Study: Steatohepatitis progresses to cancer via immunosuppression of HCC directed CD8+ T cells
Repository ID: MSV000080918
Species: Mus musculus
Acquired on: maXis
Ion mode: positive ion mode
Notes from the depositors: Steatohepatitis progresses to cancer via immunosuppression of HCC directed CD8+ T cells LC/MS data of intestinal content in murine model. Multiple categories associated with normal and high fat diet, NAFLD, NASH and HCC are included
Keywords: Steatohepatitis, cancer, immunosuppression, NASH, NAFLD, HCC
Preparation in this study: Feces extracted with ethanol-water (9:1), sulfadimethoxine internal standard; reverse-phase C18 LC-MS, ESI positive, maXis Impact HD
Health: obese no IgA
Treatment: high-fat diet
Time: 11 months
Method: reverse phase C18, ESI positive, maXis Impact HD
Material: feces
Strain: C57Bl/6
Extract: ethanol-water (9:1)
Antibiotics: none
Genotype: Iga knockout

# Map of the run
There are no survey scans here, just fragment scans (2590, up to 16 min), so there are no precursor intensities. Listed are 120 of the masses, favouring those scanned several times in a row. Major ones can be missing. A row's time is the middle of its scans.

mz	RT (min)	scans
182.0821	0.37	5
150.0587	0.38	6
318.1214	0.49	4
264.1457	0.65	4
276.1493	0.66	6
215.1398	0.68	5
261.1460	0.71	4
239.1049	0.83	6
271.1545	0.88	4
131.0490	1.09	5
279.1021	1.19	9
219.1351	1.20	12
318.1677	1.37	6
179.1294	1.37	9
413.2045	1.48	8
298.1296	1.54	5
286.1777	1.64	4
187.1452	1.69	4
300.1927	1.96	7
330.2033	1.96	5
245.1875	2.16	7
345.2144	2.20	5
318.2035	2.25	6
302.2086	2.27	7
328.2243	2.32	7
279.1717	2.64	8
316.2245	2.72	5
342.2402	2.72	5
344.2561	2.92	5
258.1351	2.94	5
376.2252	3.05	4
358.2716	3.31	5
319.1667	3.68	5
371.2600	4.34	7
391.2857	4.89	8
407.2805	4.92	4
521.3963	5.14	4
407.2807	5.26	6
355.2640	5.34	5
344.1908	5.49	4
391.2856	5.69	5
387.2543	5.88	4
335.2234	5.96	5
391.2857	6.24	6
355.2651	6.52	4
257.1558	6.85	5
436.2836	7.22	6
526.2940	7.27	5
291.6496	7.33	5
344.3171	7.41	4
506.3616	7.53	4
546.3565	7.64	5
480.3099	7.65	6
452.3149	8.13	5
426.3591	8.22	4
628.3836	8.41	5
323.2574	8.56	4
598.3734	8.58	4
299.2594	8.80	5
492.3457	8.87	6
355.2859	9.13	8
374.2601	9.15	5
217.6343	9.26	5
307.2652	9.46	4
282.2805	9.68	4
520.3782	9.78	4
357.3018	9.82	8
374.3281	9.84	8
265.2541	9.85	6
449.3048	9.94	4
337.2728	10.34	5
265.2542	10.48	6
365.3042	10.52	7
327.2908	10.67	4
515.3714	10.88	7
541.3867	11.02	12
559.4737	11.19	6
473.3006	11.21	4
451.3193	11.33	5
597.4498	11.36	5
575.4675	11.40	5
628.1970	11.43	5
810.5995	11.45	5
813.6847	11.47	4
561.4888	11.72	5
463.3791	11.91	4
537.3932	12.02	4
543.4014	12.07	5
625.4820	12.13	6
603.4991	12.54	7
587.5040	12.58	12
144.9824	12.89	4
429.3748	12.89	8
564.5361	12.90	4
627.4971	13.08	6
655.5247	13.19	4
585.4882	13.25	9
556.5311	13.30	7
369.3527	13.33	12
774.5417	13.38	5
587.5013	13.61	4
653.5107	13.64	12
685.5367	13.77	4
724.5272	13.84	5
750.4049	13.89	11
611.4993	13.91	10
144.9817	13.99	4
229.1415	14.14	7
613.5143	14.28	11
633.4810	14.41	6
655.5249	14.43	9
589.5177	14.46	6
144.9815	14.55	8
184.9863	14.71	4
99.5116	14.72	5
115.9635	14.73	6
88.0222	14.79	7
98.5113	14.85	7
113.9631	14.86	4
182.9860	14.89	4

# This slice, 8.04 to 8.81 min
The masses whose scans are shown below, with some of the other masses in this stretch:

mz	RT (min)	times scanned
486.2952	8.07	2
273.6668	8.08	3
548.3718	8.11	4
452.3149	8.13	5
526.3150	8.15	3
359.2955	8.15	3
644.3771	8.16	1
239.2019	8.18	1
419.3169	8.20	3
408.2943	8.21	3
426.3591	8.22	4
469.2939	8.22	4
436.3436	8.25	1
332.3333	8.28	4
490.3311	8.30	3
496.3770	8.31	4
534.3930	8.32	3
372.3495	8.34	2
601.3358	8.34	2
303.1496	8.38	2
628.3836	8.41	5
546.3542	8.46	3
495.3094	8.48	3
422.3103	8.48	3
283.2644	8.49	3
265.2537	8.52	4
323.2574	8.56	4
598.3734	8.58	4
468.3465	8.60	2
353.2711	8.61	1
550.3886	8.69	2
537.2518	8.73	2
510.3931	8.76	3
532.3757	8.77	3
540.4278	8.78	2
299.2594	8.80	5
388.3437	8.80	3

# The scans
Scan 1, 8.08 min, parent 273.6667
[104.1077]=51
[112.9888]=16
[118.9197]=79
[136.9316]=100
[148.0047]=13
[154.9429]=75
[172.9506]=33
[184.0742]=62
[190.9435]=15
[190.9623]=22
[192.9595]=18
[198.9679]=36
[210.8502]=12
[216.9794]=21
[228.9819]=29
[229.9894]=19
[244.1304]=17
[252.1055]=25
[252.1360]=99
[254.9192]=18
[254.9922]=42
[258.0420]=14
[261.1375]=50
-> Reads as inorganic or metal-containing ion.

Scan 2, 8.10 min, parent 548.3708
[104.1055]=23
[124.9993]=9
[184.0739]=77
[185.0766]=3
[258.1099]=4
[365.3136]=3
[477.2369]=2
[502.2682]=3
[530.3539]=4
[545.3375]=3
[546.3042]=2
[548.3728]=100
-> Level 3: LPC 20:2 | C28H54NO7P | [M+H]+. Double-bond position and branching are not determined.
Annotated peaks:
- 124.9993 C2H6O4P+
- 184.0739 C5H15NO4P+
- 258.1099 C8H21NO6P+
- 548.3728 precursor

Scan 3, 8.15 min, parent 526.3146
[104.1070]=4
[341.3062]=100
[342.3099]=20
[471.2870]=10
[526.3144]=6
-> Composition C24H49NO9P+; not identified further. Class: Glycerophospholipids.
Annotated peaks:
- 341.3062 C21H41O3+
- 526.3144 precursor

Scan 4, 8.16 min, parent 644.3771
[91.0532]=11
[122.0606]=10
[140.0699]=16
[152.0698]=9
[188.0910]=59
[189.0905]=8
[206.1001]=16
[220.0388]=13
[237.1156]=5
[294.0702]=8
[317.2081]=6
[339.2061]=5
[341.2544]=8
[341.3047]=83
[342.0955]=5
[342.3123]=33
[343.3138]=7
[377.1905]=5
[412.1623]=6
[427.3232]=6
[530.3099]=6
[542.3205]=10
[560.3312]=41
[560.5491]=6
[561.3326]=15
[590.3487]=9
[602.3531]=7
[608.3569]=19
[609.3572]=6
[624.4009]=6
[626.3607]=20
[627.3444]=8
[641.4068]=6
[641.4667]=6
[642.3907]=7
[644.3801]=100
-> Likely formula C29H58NO12P ([M+H]+, ion C29H59NO12P+). Class: Glycerophospholipids.
Annotated peaks:
- 91.0532 C7H7+
- 122.0606 C7H8NO+
- 140.0699 C7H10NO2+
- 152.0698 C8H10NO2+
- 188.0910 C8H14NO4+
- 189.0905 C12H13O2+
- 339.2061 C19H32O3P+
- 341.3047 C21H41O3+
- 377.1905 C14H34O9P+
- 427.3232 C28H43O3+
- 530.3099 C23H49NO10P+
- 590.3487 C29H53NO9P+ (loss of 3 H2O)
- 608.3569 C29H55NO10P+ (loss of 2 H2O)
- 644.3801 precursor
Structure candidates for C29H58NO12P [M+H]+, most likely first:
- 0.32 CCCCCCCCCCCCCCCCCC(=O)OCC(O)COP(=O)(O)OCCNCC1(O)OCC(O)C(O)C1O
- 0.17 CCCCCCCCCCCCCCCCCC(=O)OC(CO)COP(=O)(O)OCCNCC1(O)OCC(O)C(O)C1O
- 0.51 something else

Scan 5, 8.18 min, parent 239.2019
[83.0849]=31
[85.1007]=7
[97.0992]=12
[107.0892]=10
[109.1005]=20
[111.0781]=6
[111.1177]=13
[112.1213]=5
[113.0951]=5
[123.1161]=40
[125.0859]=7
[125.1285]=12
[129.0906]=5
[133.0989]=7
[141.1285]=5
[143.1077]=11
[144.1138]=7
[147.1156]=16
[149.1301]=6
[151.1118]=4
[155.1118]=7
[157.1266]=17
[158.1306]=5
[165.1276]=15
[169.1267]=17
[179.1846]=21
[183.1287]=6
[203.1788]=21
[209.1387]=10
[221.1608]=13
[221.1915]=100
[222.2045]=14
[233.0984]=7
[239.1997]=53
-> Likely formula C15H26O2 ([M+H]+, ion C15H27O2+).
Annotated peaks:
- 83.0849 C6H11+
- 85.1007 C6H13+
- 109.1005 C8H13+
- 111.1177 C8H15+
- 113.0951 C7H13O+
- 123.1161 C9H15+
- 129.0906 C7H13O2+
- 141.1285 C9H17O+ (loss of C6H10O)
- 143.1077 C8H15O2+ (loss of C7H12)
- 165.1276 C11H17O+ (loss of C4H10O)
- 203.1788 C15H23+ (loss of 2 H2O)
- 221.1915 C15H25O+ (loss of H2O)
- 239.1997 precursor

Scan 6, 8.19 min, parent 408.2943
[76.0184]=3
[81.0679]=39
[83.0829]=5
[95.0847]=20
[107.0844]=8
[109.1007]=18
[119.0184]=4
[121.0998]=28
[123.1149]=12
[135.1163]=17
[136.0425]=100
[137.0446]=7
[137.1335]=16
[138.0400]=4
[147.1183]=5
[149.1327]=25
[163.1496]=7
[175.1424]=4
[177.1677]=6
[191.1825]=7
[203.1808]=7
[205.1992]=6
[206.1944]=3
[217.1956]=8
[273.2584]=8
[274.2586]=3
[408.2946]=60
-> Likely formula C24H41NO2S ([M+H]+, ion C24H42NO2S+).
Annotated peaks:
- 95.0847 C7H11+
- 107.0844 C8H11+
- 109.1007 C8H13+
- 135.1163 C10H15+
- 136.0425 C4H10NO2S+
- 137.1335 C10H17+
- 149.1327 C11H17+
- 203.1808 C15H23+
- 217.1956 C16H25+
- 273.2584 C20H33+
- 408.2946 precursor
Structure candidates for C24H41NO2S [M+H]+, most likely first:
- 0.33 COC(=O)C(N)CSCC=C(C)CCC=C(C)CCC=C(C)CCC=C(C)C
- 0.05 COC(=O)C(CS)NCC=C(C)CCC=C(C)CCC=C(C)CCC=C(C)C
- 0.03 COC(=O)C(N)CSC(C=C(C)CCC=C(C)C)CC=C(C)CCC=C(C)C
- 0.59 something else

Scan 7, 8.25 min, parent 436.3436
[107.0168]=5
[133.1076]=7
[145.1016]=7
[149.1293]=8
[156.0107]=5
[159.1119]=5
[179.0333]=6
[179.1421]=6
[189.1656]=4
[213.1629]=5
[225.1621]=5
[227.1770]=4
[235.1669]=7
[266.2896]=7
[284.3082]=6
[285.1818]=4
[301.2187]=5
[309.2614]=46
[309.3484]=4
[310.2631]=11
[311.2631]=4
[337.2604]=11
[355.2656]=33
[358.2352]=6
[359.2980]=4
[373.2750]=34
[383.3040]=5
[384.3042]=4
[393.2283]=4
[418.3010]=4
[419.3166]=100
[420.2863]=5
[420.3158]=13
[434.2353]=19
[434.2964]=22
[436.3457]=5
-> Composition C26H46NO4+; not identified further.
Annotated peaks:
- 145.1016 C11H13+
- 179.0333 C9H7O4+
- 179.1421 C12H19O+
- 213.1629 C16H21+
- 225.1621 C17H21+
- 355.2656 C24H35O2+
- 373.2750 C24H37O3+
- 419.3166 C26H43O4+ (loss of NH3)
- 436.3457 precursor

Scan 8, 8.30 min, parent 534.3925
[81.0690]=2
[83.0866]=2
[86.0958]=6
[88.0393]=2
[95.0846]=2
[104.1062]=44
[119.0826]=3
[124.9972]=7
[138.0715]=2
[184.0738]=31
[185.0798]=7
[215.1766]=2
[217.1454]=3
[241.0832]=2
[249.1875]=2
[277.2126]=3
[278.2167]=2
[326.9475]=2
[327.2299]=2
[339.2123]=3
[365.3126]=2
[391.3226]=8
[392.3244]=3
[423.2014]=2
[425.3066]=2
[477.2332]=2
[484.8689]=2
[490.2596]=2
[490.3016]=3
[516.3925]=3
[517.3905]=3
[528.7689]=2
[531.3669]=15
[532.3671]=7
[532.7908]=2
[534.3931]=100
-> A weak lead: LPC O-20:2, C28H56NO6P, [M+H]+.
Annotated peaks:
- 81.0690 C6H9+
- 83.0866 C6H11+
- 86.0958 C5H12N+
- 88.0393 C3H6NO2+
- 95.0846 C7H11+
- 104.1062 C5H14NO+
- 184.0738 C5H15NO4P+
- 241.0832 C8H18O6P+
- 327.2299 C15H36O5P+
- 391.3226 C25H43O3+
- 534.3931 precursor

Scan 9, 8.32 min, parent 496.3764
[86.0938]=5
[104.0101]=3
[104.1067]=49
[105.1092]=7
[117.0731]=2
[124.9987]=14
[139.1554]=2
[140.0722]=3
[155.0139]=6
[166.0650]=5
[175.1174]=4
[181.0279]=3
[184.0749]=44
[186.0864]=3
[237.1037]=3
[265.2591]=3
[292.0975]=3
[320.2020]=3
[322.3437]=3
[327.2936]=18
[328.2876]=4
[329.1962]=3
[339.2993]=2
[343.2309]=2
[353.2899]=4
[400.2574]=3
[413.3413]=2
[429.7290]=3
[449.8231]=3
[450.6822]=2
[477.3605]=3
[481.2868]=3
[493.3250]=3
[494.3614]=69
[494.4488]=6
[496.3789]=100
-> Composition C25H55NO6P+; not identified further.

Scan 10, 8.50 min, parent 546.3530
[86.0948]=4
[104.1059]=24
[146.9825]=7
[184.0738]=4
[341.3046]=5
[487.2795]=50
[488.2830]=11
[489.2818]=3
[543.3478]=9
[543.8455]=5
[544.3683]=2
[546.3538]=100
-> [M+Na]+ of LPC 18:0, C26H54NO7P; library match, given at the level the spectrum supports.
Annotated peaks:
- 104.1059 C5H14NO+
- 146.9825 C2H5NaO4P+
- 341.3046 C21H41O3+
- 487.2795 C23H45NaO7P+ (loss of C3H9N)
- 546.3538 precursor

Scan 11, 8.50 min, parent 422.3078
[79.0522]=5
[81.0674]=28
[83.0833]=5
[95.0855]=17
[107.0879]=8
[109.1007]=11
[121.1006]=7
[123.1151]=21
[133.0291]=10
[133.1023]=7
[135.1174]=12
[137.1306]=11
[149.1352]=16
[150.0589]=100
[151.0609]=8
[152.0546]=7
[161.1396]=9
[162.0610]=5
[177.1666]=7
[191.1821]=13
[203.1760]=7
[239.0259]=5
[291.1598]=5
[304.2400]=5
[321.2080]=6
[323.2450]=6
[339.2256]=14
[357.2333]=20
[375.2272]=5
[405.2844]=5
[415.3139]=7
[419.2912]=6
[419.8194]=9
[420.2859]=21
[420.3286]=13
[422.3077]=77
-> Small ions: 161.1396 C6H17N4O+, 135.1174 C10H15+, 133.1023 C10H13+, 95.0855 C7H11+. Formula: undetermined. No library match.

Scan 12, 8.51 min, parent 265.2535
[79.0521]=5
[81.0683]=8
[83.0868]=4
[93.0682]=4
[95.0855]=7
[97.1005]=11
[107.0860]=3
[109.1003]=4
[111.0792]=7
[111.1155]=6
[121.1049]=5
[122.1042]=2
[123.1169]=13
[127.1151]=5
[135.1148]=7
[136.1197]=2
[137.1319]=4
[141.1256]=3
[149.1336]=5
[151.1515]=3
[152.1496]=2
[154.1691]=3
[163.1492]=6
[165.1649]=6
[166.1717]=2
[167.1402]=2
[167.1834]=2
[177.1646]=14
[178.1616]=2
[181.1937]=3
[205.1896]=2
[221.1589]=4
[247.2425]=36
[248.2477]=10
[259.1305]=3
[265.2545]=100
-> Composition C18H33O+; not identified further.
Annotated peaks:
- 83.0868 C6H11+
- 95.0855 C7H11+
- 97.1005 C7H13+
- 107.0860 C8H11+
- 109.1003 C8H13+
- 111.0792 C7H11O+
- 123.1169 C9H15+
- 137.1319 C10H17+
- 149.1336 C11H17+
- 163.1492 C12H19+
- 165.1649 C12H21+
- 177.1646 C13H21+ (loss of C5H12O)
- 181.1937 C13H25+ (loss of C5H8O)
- 247.2425 C18H31+ (loss of H2O)
- 265.2545 precursor

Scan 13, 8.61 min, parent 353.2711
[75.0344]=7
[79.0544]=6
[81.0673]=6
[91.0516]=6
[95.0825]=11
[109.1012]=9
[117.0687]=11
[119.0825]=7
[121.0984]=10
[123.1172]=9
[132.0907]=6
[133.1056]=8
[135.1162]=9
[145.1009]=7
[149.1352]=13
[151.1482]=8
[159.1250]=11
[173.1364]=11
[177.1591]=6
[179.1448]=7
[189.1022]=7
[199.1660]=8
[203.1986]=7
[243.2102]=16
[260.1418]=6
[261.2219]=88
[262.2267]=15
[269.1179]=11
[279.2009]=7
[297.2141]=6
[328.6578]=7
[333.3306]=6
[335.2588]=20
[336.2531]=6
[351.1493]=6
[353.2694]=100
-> A weak lead: MG 18:3, C21H36O4, [M+H]+.
Annotated peaks:
- 79.0544 C6H7+
- 109.1012 C8H13+
- 117.0687 C9H9+
- 123.1172 C9H15+
- 135.1162 C10H15+
- 145.1009 C11H13+
- 151.1482 C11H19+
- 243.2102 C18H27+
- 261.2219 C18H29O+ (loss of C3H8O3)
- 335.2588 C21H35O3+ (loss of H2O)
- 353.2694 precursor

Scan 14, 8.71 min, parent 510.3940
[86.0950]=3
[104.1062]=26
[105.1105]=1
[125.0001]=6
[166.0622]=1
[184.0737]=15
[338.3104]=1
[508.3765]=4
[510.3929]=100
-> [M+H]+ of LPC O-18:0, C26H56NO6P; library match, given at the level the spectrum supports. The spectrum gives chain length, not branching or attachment site.
Annotated peaks:
- 104.1062 C5H14NO+
- 125.0001 C2H6O4P+
- 166.0622 C5H13NO3P+
- 184.0737 C5H15NO4P+
- 510.3929 precursor

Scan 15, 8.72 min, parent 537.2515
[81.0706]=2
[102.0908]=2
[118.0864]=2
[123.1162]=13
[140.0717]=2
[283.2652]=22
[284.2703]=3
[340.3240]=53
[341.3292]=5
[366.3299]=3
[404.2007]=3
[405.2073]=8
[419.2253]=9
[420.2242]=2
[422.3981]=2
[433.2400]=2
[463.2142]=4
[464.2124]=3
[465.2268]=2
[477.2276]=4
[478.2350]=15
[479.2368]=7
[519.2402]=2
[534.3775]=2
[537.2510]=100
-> Best ion formula, uncertain: C32H33N4O4+. This scan alone may not settle the call.

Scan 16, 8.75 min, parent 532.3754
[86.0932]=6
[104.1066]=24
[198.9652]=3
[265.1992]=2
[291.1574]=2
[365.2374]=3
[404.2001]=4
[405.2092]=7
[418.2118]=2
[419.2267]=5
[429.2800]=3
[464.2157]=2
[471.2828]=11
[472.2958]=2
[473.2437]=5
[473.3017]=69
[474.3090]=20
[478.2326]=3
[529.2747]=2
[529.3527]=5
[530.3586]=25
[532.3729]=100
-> Appears at about the same time as scan 14, and together they fit one molecule, C26H56NO6P, as [M+H]+ there and [M+Na]+ here. A weak lead: LPC O-18:0, C26H56NO6P, [M+Na]+.
Annotated peaks:
- 104.1066 C5H14NO+
- 473.3017 C23H47NaO6P+ (loss of C3H9N)
- 532.3729 precursor

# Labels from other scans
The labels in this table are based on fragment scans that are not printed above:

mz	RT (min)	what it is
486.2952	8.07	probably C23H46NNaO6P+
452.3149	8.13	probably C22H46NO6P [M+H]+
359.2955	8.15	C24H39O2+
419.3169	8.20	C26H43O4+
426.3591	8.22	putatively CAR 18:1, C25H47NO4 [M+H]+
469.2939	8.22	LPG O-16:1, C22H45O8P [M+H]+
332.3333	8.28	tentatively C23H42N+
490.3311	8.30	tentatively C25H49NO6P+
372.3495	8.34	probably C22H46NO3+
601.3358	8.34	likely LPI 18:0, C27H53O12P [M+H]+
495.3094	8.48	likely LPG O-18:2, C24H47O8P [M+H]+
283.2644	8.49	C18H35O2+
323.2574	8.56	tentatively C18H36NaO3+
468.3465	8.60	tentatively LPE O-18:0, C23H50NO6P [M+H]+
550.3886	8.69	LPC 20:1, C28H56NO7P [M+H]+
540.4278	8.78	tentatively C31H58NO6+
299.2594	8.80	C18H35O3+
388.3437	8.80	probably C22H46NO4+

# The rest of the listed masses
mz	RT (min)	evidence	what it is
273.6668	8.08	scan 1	probably an inorganic or metal-containing ion
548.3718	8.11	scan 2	LPC 20:2, C28H54NO7P [M+H]+
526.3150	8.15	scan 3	C24H49NO9P+
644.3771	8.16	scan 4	probably C29H58NO12P [M+H]+
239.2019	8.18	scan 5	probably C15H26O2 [M+H]+
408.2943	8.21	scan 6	probably C24H41NO2S [M+H]+
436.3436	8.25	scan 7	C26H46NO4+
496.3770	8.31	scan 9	probably C25H55NO6P+
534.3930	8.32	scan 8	tentatively LPC O-20:2, C28H56NO6P [M+H]+
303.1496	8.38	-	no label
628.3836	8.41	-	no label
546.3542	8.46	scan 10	putatively LPC 18:0, C26H54NO7P [M+Na]+
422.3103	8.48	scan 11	no label
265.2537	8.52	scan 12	C18H33O+
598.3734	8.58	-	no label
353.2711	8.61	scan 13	tentatively MG 18:3, C21H36O4 [M+H]+
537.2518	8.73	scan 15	tentatively C32H33N4O4+
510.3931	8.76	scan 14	putatively LPC O-18:0, C26H56NO6P [M+H]+
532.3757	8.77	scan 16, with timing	probably [M+Na]+ of the molecule that gives 510.3931 (putatively LPC O-18:0)

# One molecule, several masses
- At 8.76 min, 2 masses probably come from one molecule, putatively LPC O-18:0 (C26H56NO6P): 510.3931 [M+H]+ and 532.3757 [M+Na]+.